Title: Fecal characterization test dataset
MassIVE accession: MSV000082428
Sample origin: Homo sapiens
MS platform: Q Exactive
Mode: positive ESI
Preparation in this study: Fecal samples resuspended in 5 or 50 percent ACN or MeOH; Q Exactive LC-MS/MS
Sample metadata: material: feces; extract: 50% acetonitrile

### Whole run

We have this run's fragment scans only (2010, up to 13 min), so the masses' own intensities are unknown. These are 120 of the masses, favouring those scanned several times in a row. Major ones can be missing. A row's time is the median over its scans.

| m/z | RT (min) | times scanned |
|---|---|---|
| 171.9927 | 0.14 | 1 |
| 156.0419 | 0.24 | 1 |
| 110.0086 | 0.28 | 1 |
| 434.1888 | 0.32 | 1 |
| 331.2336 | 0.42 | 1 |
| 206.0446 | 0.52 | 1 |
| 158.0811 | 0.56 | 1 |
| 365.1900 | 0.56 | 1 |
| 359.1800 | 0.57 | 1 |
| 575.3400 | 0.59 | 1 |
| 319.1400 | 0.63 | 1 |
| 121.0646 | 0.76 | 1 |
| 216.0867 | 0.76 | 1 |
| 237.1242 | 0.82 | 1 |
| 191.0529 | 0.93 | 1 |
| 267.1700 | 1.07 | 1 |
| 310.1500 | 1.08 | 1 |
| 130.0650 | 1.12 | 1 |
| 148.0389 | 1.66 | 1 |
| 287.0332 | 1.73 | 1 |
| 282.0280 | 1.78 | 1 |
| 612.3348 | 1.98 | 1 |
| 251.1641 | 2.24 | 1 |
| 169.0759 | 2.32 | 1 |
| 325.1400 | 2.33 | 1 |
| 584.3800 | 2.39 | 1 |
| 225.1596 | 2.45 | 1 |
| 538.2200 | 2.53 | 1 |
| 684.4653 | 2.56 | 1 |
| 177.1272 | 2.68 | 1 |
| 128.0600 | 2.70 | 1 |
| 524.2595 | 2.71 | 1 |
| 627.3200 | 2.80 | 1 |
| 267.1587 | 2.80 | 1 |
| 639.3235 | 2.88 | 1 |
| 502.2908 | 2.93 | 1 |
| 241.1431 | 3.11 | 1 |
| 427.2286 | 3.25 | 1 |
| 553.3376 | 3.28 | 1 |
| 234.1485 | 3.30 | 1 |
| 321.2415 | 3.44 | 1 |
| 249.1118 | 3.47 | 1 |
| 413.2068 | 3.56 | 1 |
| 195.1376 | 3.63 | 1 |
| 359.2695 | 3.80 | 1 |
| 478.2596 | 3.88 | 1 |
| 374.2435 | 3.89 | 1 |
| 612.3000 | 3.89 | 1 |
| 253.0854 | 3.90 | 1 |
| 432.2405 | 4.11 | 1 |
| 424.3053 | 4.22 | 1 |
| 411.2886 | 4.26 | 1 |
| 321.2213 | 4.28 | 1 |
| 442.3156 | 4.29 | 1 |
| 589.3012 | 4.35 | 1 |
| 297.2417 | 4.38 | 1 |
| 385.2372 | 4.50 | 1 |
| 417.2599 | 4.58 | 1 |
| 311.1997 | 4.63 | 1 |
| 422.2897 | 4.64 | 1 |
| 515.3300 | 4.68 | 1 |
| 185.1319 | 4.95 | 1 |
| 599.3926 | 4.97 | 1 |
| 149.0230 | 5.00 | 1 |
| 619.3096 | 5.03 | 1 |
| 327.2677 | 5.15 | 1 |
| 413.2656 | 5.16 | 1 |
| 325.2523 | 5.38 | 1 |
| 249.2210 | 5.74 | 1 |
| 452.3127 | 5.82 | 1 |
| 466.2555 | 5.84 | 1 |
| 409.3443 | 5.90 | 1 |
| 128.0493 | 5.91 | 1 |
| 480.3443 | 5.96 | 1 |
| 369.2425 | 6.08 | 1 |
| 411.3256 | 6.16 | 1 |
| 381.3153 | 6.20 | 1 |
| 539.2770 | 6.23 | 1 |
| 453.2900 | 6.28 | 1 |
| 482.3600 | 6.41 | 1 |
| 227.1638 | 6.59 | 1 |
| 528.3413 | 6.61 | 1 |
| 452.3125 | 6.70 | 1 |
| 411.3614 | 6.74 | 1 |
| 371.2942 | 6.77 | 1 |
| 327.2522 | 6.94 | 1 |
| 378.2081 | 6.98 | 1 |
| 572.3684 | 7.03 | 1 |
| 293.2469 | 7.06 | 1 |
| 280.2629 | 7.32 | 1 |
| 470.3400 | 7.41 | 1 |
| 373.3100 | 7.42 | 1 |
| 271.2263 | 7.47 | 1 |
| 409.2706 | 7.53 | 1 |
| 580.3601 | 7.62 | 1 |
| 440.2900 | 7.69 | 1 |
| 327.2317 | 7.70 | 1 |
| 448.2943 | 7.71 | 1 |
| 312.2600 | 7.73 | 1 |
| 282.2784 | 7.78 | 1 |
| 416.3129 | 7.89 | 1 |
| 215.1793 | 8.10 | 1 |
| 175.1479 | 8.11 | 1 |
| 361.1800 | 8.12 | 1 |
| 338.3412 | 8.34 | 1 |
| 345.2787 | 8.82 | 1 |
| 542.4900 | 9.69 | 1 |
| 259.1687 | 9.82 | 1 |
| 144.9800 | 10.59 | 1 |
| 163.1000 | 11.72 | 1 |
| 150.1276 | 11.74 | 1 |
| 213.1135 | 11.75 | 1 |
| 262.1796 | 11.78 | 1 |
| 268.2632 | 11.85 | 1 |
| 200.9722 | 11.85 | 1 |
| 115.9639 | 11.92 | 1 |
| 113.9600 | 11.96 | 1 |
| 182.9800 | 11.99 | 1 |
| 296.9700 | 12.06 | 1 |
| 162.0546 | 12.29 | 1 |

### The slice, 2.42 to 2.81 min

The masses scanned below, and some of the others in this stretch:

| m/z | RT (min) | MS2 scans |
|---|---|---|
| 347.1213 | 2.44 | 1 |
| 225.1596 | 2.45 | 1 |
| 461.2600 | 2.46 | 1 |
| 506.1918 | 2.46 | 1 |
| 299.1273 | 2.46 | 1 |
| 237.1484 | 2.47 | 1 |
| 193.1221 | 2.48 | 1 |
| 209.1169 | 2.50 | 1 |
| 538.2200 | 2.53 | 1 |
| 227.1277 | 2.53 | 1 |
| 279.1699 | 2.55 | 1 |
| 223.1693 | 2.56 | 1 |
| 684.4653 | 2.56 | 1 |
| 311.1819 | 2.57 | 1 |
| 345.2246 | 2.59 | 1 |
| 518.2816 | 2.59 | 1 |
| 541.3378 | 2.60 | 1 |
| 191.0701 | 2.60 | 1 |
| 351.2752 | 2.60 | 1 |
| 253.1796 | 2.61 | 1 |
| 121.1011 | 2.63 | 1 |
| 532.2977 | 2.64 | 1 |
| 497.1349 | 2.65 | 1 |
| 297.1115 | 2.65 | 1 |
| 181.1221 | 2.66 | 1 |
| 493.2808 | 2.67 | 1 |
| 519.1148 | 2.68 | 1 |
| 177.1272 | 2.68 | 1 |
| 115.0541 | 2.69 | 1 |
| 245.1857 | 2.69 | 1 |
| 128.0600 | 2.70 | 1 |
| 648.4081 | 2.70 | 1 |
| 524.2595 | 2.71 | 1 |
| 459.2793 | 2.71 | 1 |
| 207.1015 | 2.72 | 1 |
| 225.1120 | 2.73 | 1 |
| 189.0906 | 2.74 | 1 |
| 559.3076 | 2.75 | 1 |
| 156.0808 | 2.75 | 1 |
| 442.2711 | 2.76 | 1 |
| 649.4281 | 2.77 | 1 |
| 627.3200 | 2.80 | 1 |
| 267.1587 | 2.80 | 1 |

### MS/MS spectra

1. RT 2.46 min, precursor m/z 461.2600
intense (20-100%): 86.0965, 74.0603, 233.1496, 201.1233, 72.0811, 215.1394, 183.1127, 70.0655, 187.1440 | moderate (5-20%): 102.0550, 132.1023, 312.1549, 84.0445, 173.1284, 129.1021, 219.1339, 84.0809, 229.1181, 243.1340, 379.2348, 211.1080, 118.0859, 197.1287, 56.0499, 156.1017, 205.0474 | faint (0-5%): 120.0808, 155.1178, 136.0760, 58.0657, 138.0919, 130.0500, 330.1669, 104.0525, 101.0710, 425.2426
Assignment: Likely formula C20H36N4O8 ([M+H]+, ion C20H37N4O8+). (p = 1.00).
Peaks: 56.0499 C3H6N+; 70.0655 C4H8N+; 72.0811 C4H10N+; 74.0603 C3H8NO+; 84.0445 C4H6NO+; 84.0809 C5H10N+; 86.0965 C5H12N+; 102.0550 C4H8NO2+; 118.0859 C5H12NO2+; 120.0808 C8H10N+; 129.1021 C6H13N2O+; 132.1023 C6H14NO2+; 136.0760 C8H10NO+; 155.1178 C8H15N2O+; 156.1017 C8H14NO2+; 173.1284 C8H17N2O2+; 183.1127 C9H15N2O2+; 187.1440 C9H19N2O2+; 197.1287 C10H17N2O2+; 201.1233 C9H17N2O3+; 211.1080 C10H15N2O3+; 215.1394 C10H19N2O3+; 219.1339 C9H19N2O4+; 229.1181 C10H17N2O4+; 233.1496 C10H21N2O4+; 243.1340 C11H19N2O4+; 312.1549 C14H22N3O5+; 379.2348 C19H31N4O4+
Candidates for C20H36N4O8 [M+H]+, with the chance of each: 8% CC(C)CC(NC(=O)C(NC(=O)C(NC(=O)C(N)CCC(=O)O)C(C)C)C(C)O)C(=O)O (in silico); 3% CCC(C)C(NC(=O)C(NC(=O)C(NC(=O)C(N)CCC(=O)O)C(C)C)C(C)O)C(=O)O (in silico); 89% other

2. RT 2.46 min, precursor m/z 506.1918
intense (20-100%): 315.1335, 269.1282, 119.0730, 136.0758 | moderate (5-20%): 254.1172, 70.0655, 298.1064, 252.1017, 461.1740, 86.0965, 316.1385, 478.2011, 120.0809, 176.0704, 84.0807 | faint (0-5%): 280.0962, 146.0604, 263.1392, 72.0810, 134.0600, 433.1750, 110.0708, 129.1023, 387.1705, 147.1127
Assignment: Best ion formula, uncertain: C27H28N3O7+. (p = 0.76).
Peaks: 70.0655 C4H8N+; 72.0810 C4H10N+; 84.0807 C5H10N+; 86.0965 C5H12N+; 119.0730 C8H9N+•; 120.0809 C8H10N+; 136.0758 C8H10NO+; 146.0604 C9H8NO+; 176.0704 C10H10NO2+; 252.1017 C16H14NO2+; 254.1172 C16H16NO2+; 263.1392 C14H19N2O3+; 269.1282 C16H17N2O2+; 280.0962 C17H14NO3+; 298.1064 C17H16NO4+; 315.1335 C17H19N2O4+
Candidates for C27H27N3O7 [M+H]+, with the chance of each: 12% NC1Cc2ccc(O)c(c2)Oc2ccc(cc2)CC(C(=O)O)NC(=O)C(Cc2ccc(O)cc2)NC1=O (in silico); 88% other

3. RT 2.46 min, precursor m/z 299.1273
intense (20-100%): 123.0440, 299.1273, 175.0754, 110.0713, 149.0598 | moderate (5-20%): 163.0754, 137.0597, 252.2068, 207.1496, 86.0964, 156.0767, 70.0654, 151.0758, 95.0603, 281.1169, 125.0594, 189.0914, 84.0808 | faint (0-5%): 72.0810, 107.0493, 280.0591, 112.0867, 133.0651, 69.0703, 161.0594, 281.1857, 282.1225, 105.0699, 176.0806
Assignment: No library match. Formula: undetermined. Fragments with one fitting formula: 156.0767 C6H10N3O2+, 151.0758 C9H11O2+, 125.0594 C7H9O2+, 123.0440 C7H7O2+, 110.0713 C5H8N3+, 95.0603 C5H7N2+, 86.0964 C5H12N+, 84.0808 C5H10N+, 70.0654 C4H8N+. Commonly read as 110.0713 (histidine immonium), though other structures fit.

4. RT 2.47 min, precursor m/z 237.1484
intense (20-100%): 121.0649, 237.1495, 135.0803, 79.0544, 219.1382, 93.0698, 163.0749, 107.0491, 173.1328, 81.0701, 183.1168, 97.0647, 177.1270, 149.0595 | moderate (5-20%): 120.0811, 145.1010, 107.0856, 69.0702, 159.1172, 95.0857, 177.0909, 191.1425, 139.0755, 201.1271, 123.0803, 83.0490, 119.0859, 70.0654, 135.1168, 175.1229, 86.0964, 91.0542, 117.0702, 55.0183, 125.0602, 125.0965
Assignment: Formula only (level 4): ion C14H21O3+; adduct uncertain.
Peaks: 55.0183 C3H3O+; 69.0702 C5H9+; 79.0544 C6H7+; 81.0701 C6H9+; 83.0490 C5H7O+; 91.0542 C7H7+; 93.0698 C7H9+; 95.0857 C7H11+; 97.0647 C6H9O+; 107.0491 C7H7O+; 107.0856 C8H11+; 117.0702 C9H9+; 119.0859 C9H11+; 121.0649 C8H9O+; 123.0803 C8H11O+; 125.0602 C7H9O2+; 125.0965 C8H13O+; 135.0803 C9H11O+; 135.1168 C10H15+; 139.0755 C8H11O2+ loss of C6H10O; 145.1010 C11H13+ loss of C3H8O3; 149.0595 C9H9O2+ loss of C5H12O; 159.1172 C12H15+ loss of C2H6O3; 163.0749 C10H11O2+ loss of C4H10O; 173.1328 C13H17+ loss of CH2O2 + H2O; 177.0909 C11H13O2+ loss of C3H8O; 177.1270 C12H17O+ loss of C2H4O2; 183.1168 C14H15+ loss of 3 H2O; 191.1425 C13H19O+ loss of CH2O2; 201.1271 C14H17O+ loss of 2 H2O; 219.1382 C14H19O2+ loss of H2O; 237.1495 precursor

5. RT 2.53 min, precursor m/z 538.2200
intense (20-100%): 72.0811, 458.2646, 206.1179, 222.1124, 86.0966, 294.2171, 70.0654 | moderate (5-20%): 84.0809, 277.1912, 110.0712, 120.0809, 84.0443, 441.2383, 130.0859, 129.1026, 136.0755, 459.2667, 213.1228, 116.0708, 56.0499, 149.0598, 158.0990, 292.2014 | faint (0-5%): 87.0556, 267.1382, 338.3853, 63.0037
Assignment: Likely formula C25H35N3O8S ([M+H]+, ion C25H36N3O8S+). This scan alone may not settle the call. (p = 0.85).
Peaks: 56.0499 C3H6N+; 70.0654 C4H8N+; 72.0811 C4H10N+; 84.0443 C4H6NO+; 84.0809 C5H10N+; 86.0966 C5H12N+; 87.0556 C3H7N2O+; 110.0712 C5H8N3+; 116.0708 C5H10NO2+; 120.0809 C8H10N+; 129.1026 C6H13N2O+; 130.0859 C6H12NO2+; 136.0755 C8H10NO+; 149.0598 C9H9O2+; 158.0990 C8H16NS+; 206.1179 C12H16NO2+; 213.1228 C10H17N2O3+; 222.1124 C12H16NO3+; 277.1912 C16H25N2O2+; 292.2014 C16H26N3O2+; 294.2171 C16H28N3O2+; 441.2383 C25H33N2O5+ loss of H3NO3S; 458.2646 C25H36N3O5+ loss of SO3

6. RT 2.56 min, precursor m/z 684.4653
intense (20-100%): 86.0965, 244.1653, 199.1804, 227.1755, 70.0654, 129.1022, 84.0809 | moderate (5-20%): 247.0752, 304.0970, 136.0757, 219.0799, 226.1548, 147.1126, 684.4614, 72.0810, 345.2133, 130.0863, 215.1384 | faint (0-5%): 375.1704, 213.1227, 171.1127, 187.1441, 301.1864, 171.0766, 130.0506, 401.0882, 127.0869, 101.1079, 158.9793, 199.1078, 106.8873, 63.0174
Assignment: Likely formula C33H61N7O8 ([M+H]+, ion C33H62N7O8+). (p = 0.96).
Peaks: 70.0654 C4H8N+; 72.0810 C4H10N+; 84.0809 C5H10N+; 86.0965 C5H12N+; 129.1022 C6H13N2O+; 130.0863 C6H12NO2+; 136.0757 C8H10NO+; 147.1126 C6H15N2O2+; 171.1127 C8H15N2O2+; 199.1804 C11H23N2O+; 213.1227 C10H17N2O3+; 215.1384 C10H19N2O3+; 219.0799 C16H11O+; 226.1548 C11H20N3O2+; 227.1755 C12H23N2O2+; 244.1653 C11H22N3O3+; 247.0752 C17H11O2+; 304.0970 C19H14NO3+; 345.2133 C15H29N4O5+; 375.1704 C23H23N2O3+; 684.4614 precursor

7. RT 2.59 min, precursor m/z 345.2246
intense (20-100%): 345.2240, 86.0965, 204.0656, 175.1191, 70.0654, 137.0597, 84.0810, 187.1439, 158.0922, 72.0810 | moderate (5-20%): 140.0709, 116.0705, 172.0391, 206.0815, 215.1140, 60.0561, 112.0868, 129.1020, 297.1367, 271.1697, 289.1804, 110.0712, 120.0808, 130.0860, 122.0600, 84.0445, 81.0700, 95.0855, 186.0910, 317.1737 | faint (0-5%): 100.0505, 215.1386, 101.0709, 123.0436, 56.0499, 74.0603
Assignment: Likely formula C14H28N6O4 ([M+H]+, ion C14H29N6O4+). (p = 0.97).
Peaks: 56.0499 C3H6N+; 70.0654 C4H8N+; 72.0810 C4H10N+; 74.0603 C3H8NO+; 81.0700 C6H9+; 84.0445 C4H6NO+; 84.0810 C5H10N+; 86.0965 C5H12N+; 95.0855 C7H11+; 100.0505 C3H6N3O+; 101.0709 C4H9N2O+; 110.0712 C5H8N3+; 112.0868 C5H10N3+; 116.0705 C5H10NO2+; 120.0808 C8H10N+; 122.0600 C7H8NO+; 123.0436 C7H7O2+; 129.1020 C6H13N2O+; 130.0860 C6H12NO2+; 137.0597 C8H9O2+; 140.0709 C7H10NO2+; 158.0922 C6H12N3O2+; 172.0391 C10H6NO2+; 175.1191 C6H15N4O2+; 187.1439 C9H19N2O2+; 215.1140 C8H15N4O3+; 215.1386 C10H19N2O3+; 345.2240 precursor

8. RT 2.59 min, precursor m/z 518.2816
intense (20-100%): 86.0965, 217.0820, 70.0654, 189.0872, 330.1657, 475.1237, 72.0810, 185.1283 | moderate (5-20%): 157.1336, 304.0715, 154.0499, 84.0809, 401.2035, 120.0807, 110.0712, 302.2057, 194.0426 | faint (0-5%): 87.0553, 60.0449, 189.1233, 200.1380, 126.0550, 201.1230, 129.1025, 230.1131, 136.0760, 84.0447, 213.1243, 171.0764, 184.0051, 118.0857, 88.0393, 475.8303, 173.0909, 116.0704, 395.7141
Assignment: Likely formula C22H39N5O9 ([M+H]+, ion C22H40N5O9+). (p = 0.96).
Peaks: 60.0449 C2H6NO+; 70.0654 C4H8N+; 72.0810 C4H10N+; 84.0447 C4H6NO+; 84.0809 C5H10N+; 86.0965 C5H12N+; 87.0553 C3H7N2O+; 110.0712 C5H8N3+; 120.0807 C8H10N+; 126.0550 C6H8NO2+; 129.1025 C6H13N2O+; 136.0760 C8H10NO+; 154.0499 C7H8NO3+; 157.1336 C8H17N2O+; 171.0764 C7H11N2O3+; 185.1283 C9H17N2O2+; 189.0872 C7H13N2O4+; 189.1233 C8H17N2O3+; 201.1230 C9H17N2O3+; 217.0820 C8H13N2O5+; 230.1131 C9H16N3O4+; 330.1657 C14H24N3O6+; 401.2035 C17H29N4O7+

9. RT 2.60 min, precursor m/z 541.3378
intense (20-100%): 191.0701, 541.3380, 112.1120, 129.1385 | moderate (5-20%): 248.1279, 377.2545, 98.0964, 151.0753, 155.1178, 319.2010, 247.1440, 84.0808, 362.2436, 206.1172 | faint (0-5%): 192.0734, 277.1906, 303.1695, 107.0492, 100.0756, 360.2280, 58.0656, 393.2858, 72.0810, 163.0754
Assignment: Likely formula C30H44N4O5 ([M+H]+, ion C30H45N4O5+). (p = 0.90).
Peaks: 84.0808 C5H10N+; 98.0964 C6H12N+; 112.1120 C7H14N+; 129.1385 C7H17N2+; 151.0753 C9H11O2+; 155.1178 C8H15N2O+; 191.0701 C11H11O3+; 206.1172 C12H16NO2+; 247.1440 C14H19N2O2+; 248.1279 C14H18NO3+; 277.1906 C16H25N2O2+; 319.2010 C18H27N2O3+; 362.2436 C20H32N3O3+; 377.2545 C20H33N4O3+; 541.3380 precursor

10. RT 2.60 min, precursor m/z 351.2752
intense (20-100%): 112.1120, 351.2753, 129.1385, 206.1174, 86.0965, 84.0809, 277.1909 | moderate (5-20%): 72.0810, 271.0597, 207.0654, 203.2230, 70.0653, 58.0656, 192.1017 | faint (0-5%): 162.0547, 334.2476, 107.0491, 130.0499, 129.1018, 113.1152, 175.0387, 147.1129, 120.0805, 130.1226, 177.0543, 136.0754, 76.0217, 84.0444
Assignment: Likely formula C19H34N4O2 ([M+H]+, ion C19H35N4O2+). (p = 0.76).
Peaks: 58.0656 C3H8N+; 70.0653 C4H8N+; 72.0810 C4H10N+; 84.0809 C5H10N+; 86.0965 C5H12N+; 107.0491 C7H7O+; 112.1120 C7H14N+; 129.1018 C6H13N2O+; 129.1385 C7H17N2+; 162.0547 C9H8NO2+; 192.1017 C11H14NO2+; 203.2230 C10H27N4+; 206.1174 C12H16NO2+; 277.1909 C16H25N2O2+ loss of C3H10N2; 334.2476 C19H32N3O2+ loss of NH3; 351.2753 precursor
Candidates for C19H34N4O2 [M+H]+, with the chance of each: 45% NCCCNCCCCNCCCNC(=O)CCc1ccc(O)cc1; 6% NCCCNCCCCNCCCNC(=O)CCc1ccccc1O; 5% NCCCNCCCCNCCCNC(=O)CCc1cccc(O)c1; 44% other

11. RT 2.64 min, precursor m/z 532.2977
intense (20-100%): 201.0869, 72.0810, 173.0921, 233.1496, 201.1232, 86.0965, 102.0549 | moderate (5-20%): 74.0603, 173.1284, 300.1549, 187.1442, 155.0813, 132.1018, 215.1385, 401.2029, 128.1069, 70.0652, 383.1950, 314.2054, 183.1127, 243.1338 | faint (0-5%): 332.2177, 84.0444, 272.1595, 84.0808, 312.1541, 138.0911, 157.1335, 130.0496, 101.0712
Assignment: Likely formula C23H41N5O9 ([M+H]+, ion C23H42N5O9+). (p = 1.00).
Peaks: 70.0652 C4H8N+; 72.0810 C4H10N+; 74.0603 C3H8NO+; 84.0444 C4H6NO+; 86.0965 C5H12N+; 102.0549 C4H8NO2+; 128.1069 C7H14NO+; 132.1018 C6H14NO2+; 155.0813 C7H11N2O2+; 173.0921 C7H13N2O3+; 173.1284 C8H17N2O2+; 183.1127 C9H15N2O2+; 187.1442 C9H19N2O2+; 201.0869 C8H13N2O4+; 201.1232 C9H17N2O3+; 215.1385 C10H19N2O3+; 233.1496 C10H21N2O4+; 243.1338 C11H19N2O4+; 300.1549 C13H22N3O5+; 332.2177 C15H30N3O5+; 401.2029 C17H29N4O7+

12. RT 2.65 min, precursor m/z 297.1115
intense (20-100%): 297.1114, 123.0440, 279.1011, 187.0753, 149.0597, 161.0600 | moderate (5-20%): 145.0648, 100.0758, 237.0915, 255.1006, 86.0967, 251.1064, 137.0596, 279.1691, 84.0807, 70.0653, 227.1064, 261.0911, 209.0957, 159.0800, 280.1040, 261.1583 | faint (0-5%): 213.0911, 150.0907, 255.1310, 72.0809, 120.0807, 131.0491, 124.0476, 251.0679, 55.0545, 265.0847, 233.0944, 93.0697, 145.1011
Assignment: Precursor ion composition C18H17O4+; no structure assigned.
Peaks: 123.0440 C7H7O2+; 137.0596 C8H9O2+; 145.0648 C10H9O+; 149.0597 C9H9O2+; 159.0800 C11H11O+; 161.0600 C10H9O2+; 187.0753 C12H11O2+; 209.0957 C15H13O+ loss of C3H4O3; 227.1064 C15H15O2+ loss of C3H2O2; 237.0915 C16H13O2+ loss of C2H4O2; 251.1064 C17H15O2+ loss of CH2O2; 255.1006 C16H15O3+ loss of C2H2O; 261.0911 C18H13O2+ loss of 2 H2O; 279.1011 C18H15O3+ loss of H2O; 297.1114 precursor

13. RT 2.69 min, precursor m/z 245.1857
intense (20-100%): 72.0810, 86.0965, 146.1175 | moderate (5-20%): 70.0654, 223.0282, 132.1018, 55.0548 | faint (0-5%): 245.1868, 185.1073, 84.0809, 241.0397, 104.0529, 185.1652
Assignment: Likely formula C12H24N2O3 ([M+H]+, ion C12H25N2O3+). (p = 0.99).
Peaks: 55.0548 C4H7+; 70.0654 C4H8N+; 72.0810 C4H10N+; 86.0965 C5H12N+; 132.1018 C6H14NO2+; 146.1175 C7H16NO2+ loss of C5H9NO; 245.1868 precursor

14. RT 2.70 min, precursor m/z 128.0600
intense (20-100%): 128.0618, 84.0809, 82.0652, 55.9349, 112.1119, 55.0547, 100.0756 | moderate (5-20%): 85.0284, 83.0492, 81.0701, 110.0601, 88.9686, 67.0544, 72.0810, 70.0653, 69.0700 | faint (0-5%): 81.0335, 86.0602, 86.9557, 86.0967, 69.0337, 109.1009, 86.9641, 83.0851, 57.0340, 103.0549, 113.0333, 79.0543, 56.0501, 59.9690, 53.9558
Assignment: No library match. Formula: undetermined. Fragments with one fitting formula: 86.0602 C4H8NO+, 85.0284 C4H5O2+, 83.0492 C5H7O+, 82.0652 C5H8N+, 81.0335 C5H5O+, 79.0543 C6H7+, 70.0653 C4H8N+, 69.0337 C4H5O+, 67.0544 C5H7+, 57.0340 C3H5O+, 56.0501 C3H6N+, 55.0547 C4H7+.

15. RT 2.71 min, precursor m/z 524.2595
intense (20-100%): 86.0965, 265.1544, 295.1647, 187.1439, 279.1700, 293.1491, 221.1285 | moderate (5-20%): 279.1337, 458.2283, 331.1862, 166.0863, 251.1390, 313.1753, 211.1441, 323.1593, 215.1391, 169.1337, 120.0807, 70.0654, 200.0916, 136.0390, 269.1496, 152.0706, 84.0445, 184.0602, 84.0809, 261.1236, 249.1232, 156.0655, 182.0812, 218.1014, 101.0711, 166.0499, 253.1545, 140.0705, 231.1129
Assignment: The ion is C25H38N3O9+. Another ion of the same compound would help confirm this. (p = 0.92).
Peaks: 70.0654 C4H8N+; 84.0445 C4H6NO+; 84.0809 C5H10N+; 86.0965 C5H12N+; 101.0711 C4H9N2O+; 120.0807 C8H10N+; 136.0390 C7H6NO2+; 140.0705 C7H10NO2+; 152.0706 C8H10NO2+; 156.0655 C7H10NO3+; 166.0499 C8H8NO3+; 166.0863 C9H12NO2+; 169.1337 C9H17N2O+; 182.0812 C9H12NO3+; 184.0602 C8H10NO4+; 187.1439 C9H19N2O2+; 200.0916 C9H14NO4+; 211.1441 C11H19N2O2+; 215.1391 C10H19N2O3+; 218.1014 C9H16NO5+; 221.1285 C12H17N2O2+; 231.1129 C13H15N2O2+; 249.1232 C13H17N2O3+; 251.1390 C13H19N2O3+; 253.1545 C13H21N2O3+; 261.1236 C14H17N2O3+; 265.1544 C14H21N2O3+; 269.1496 C13H21N2O4+; 279.1337 C14H19N2O4+; 279.1700 C15H23N2O3+; 293.1491 C15H21N2O4+; 295.1647 C15H23N2O4+; 313.1753 C15H25N2O5+; 323.1593 C16H23N2O5+; 331.1862 C15H27N2O6+; 458.2283 C24H32N3O6+

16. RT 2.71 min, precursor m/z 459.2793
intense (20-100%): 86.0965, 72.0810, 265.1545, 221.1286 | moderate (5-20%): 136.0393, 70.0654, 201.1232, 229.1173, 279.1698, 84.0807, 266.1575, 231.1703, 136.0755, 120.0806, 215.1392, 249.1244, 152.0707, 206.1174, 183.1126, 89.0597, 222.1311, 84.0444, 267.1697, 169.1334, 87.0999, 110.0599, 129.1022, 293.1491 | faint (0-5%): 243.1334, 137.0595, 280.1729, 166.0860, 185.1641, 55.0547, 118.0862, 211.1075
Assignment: Likely formula C21H38N4O7 ([M+H]+, ion C21H39N4O7+). (p = 0.94).
Peaks: 70.0654 C4H8N+; 72.0810 C4H10N+; 84.0444 C4H6NO+; 84.0807 C5H10N+; 86.0965 C5H12N+; 89.0597 C4H9O2+; 110.0599 C6H8NO+; 120.0806 C8H10N+; 129.1022 C6H13N2O+; 136.0393 C7H6NO2+; 136.0755 C8H10NO+; 137.0595 C8H9O2+; 152.0707 C8H10NO2+; 166.0860 C9H12NO2+; 169.1334 C9H17N2O+; 183.1126 C9H15N2O2+; 185.1641 C10H21N2O+; 201.1232 C9H17N2O3+; 206.1174 C12H16NO2+; 215.1392 C10H19N2O3+; 221.1286 C12H17N2O2+; 229.1173 C10H17N2O4+; 231.1703 C11H23N2O3+; 243.1334 C11H19N2O4+; 249.1244 C13H17N2O3+; 265.1545 C14H21N2O3+; 267.1697 C14H23N2O3+; 279.1698 C15H23N2O3+

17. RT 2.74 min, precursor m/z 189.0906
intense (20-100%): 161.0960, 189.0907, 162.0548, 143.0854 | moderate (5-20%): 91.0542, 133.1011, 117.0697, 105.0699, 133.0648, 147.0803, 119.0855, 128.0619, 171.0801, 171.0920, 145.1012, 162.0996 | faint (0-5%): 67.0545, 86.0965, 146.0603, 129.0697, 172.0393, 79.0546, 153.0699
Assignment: The ion is C12H13O2+. (p = 1.00).
Peaks: 67.0545 C5H7+; 91.0542 C7H7+ loss of C5H6O2; 105.0699 C8H9+ loss of C4H4O2; 117.0697 C9H9+ loss of C3H4O2; 119.0855 C9H11+ loss of C3H2O2; 133.0648 C9H9O+ loss of C3H4O; 133.1011 C10H13+ loss of C2O2; 143.0854 C11H11+ loss of CH2O2; 145.1012 C11H13+ loss of CO2; 147.0803 C10H11O+ loss of C2H2O; 161.0960 C11H13O+ loss of CO; 171.0801 C12H11O+ loss of H2O; 189.0907 precursor
Candidates for C12H14O3 [M+H-H2O]+, with the chance of each: 7% 7-(5-oxocyclopenten-1-yl)hept-5-ynoic acid, O=C(O)CCCC#CCC1=CCCC1=O; 3% 9-butylidene-8,10-dioxatricyclo[4.3.1.01,6]dec-4-en-7-one, CCCC=C1OC(=O)C23C=CCCC12O3; 90% other

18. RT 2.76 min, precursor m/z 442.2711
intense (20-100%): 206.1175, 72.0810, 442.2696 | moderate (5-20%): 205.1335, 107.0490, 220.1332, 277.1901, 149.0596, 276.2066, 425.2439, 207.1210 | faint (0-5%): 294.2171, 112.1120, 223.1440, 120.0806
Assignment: Likely formula C25H35N3O4 ([M+H]+, ion C25H36N3O4+). (p = 0.97).
Peaks: 72.0810 C4H10N+; 107.0490 C7H7O+; 149.0596 C9H9O2+; 205.1335 C12H17N2O+; 206.1175 C12H16NO2+; 220.1332 C13H18NO2+; 276.2066 C16H26N3O+; 277.1901 C16H25N2O2+; 294.2171 C16H28N3O2+; 425.2439 C25H33N2O4+ loss of NH3; 442.2696 precursor
Candidates for C25H35N3O4 [M+H]+, with the chance of each: 17% NCCCCN(CCCNC(=O)CCc1ccc(O)cc1)C(=O)CCc1ccc(O)cc1 (in silico); 3% O=C(CCc1ccc(O)cc1)NCCCCNCCCNC(=O)CCc1ccc(O)cc1 (in silico); 80% other

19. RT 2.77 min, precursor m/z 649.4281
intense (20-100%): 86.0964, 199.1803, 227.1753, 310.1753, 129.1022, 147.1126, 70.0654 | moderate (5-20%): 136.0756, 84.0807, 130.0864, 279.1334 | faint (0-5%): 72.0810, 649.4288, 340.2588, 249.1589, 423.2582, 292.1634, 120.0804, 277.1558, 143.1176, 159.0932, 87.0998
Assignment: Likely formula C33H56N6O7 ([M+H]+, ion C33H57N6O7+). (p = 0.97).
Peaks: 70.0654 C4H8N+; 72.0810 C4H10N+; 84.0807 C5H10N+; 86.0964 C5H12N+; 129.1022 C6H13N2O+; 130.0864 C6H12NO2+; 136.0756 C8H10NO+; 147.1126 C6H15N2O2+; 199.1803 C11H23N2O+; 227.1753 C12H23N2O2+; 279.1334 C14H19N2O4+; 310.1753 C15H24N3O4+; 340.2588 C18H34N3O3+; 649.4288 precursor

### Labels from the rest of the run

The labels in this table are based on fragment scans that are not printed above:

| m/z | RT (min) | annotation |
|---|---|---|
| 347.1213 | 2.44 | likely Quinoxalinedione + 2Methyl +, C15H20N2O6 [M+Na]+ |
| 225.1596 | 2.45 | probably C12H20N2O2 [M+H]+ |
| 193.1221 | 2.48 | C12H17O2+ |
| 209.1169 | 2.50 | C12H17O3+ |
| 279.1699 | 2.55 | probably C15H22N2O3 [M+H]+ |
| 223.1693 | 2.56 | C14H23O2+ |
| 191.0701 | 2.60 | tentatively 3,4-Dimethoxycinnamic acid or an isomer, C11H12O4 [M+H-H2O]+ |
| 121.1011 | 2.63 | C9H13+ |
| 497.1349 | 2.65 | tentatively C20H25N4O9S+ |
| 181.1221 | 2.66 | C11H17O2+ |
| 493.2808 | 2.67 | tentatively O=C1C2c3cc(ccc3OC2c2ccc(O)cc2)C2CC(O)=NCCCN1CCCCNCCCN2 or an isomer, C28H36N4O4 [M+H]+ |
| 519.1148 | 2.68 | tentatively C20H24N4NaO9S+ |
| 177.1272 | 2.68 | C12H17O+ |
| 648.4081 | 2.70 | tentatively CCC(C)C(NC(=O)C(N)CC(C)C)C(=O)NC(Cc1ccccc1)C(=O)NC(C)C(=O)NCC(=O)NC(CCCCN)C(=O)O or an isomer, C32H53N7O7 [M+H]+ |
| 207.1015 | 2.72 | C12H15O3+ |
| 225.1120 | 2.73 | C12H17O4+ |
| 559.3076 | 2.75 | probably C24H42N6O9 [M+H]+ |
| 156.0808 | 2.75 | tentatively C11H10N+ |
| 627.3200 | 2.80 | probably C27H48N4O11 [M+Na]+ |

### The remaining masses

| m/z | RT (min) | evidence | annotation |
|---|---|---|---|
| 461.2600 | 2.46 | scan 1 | probably C20H36N4O8 [M+H]+ |
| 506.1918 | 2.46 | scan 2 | tentatively C27H28N3O7+ |
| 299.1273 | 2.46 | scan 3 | unassigned |
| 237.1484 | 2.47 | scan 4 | C14H21O3+ |
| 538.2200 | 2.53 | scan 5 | probably C25H35N3O8S [M+H]+ |
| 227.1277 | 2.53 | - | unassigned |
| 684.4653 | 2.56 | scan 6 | probably C33H61N7O8 [M+H]+ |
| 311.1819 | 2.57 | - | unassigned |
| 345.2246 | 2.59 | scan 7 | probably C14H28N6O4 [M+H]+ |
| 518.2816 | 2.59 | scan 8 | probably C22H39N5O9 [M+H]+ |
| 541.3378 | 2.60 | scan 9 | probably C30H44N4O5 [M+H]+ |
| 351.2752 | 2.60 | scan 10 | probably C19H34N4O2 [M+H]+ |
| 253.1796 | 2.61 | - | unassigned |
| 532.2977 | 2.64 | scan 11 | probably C23H41N5O9 [M+H]+ |
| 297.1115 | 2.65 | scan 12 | C18H17O4+ |
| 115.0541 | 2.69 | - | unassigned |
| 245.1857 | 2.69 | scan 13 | probably C12H24N2O3 [M+H]+ |
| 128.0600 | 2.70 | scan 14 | unassigned |
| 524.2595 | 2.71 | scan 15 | probably C25H38N3O9+ |
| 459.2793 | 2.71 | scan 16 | probably C21H38N4O7 [M+H]+ |
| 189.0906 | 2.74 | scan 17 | C12H13O2+ |
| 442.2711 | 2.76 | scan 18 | probably C25H35N3O4 [M+H]+ |
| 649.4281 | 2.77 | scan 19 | probably C33H56N6O7 [M+H]+ |
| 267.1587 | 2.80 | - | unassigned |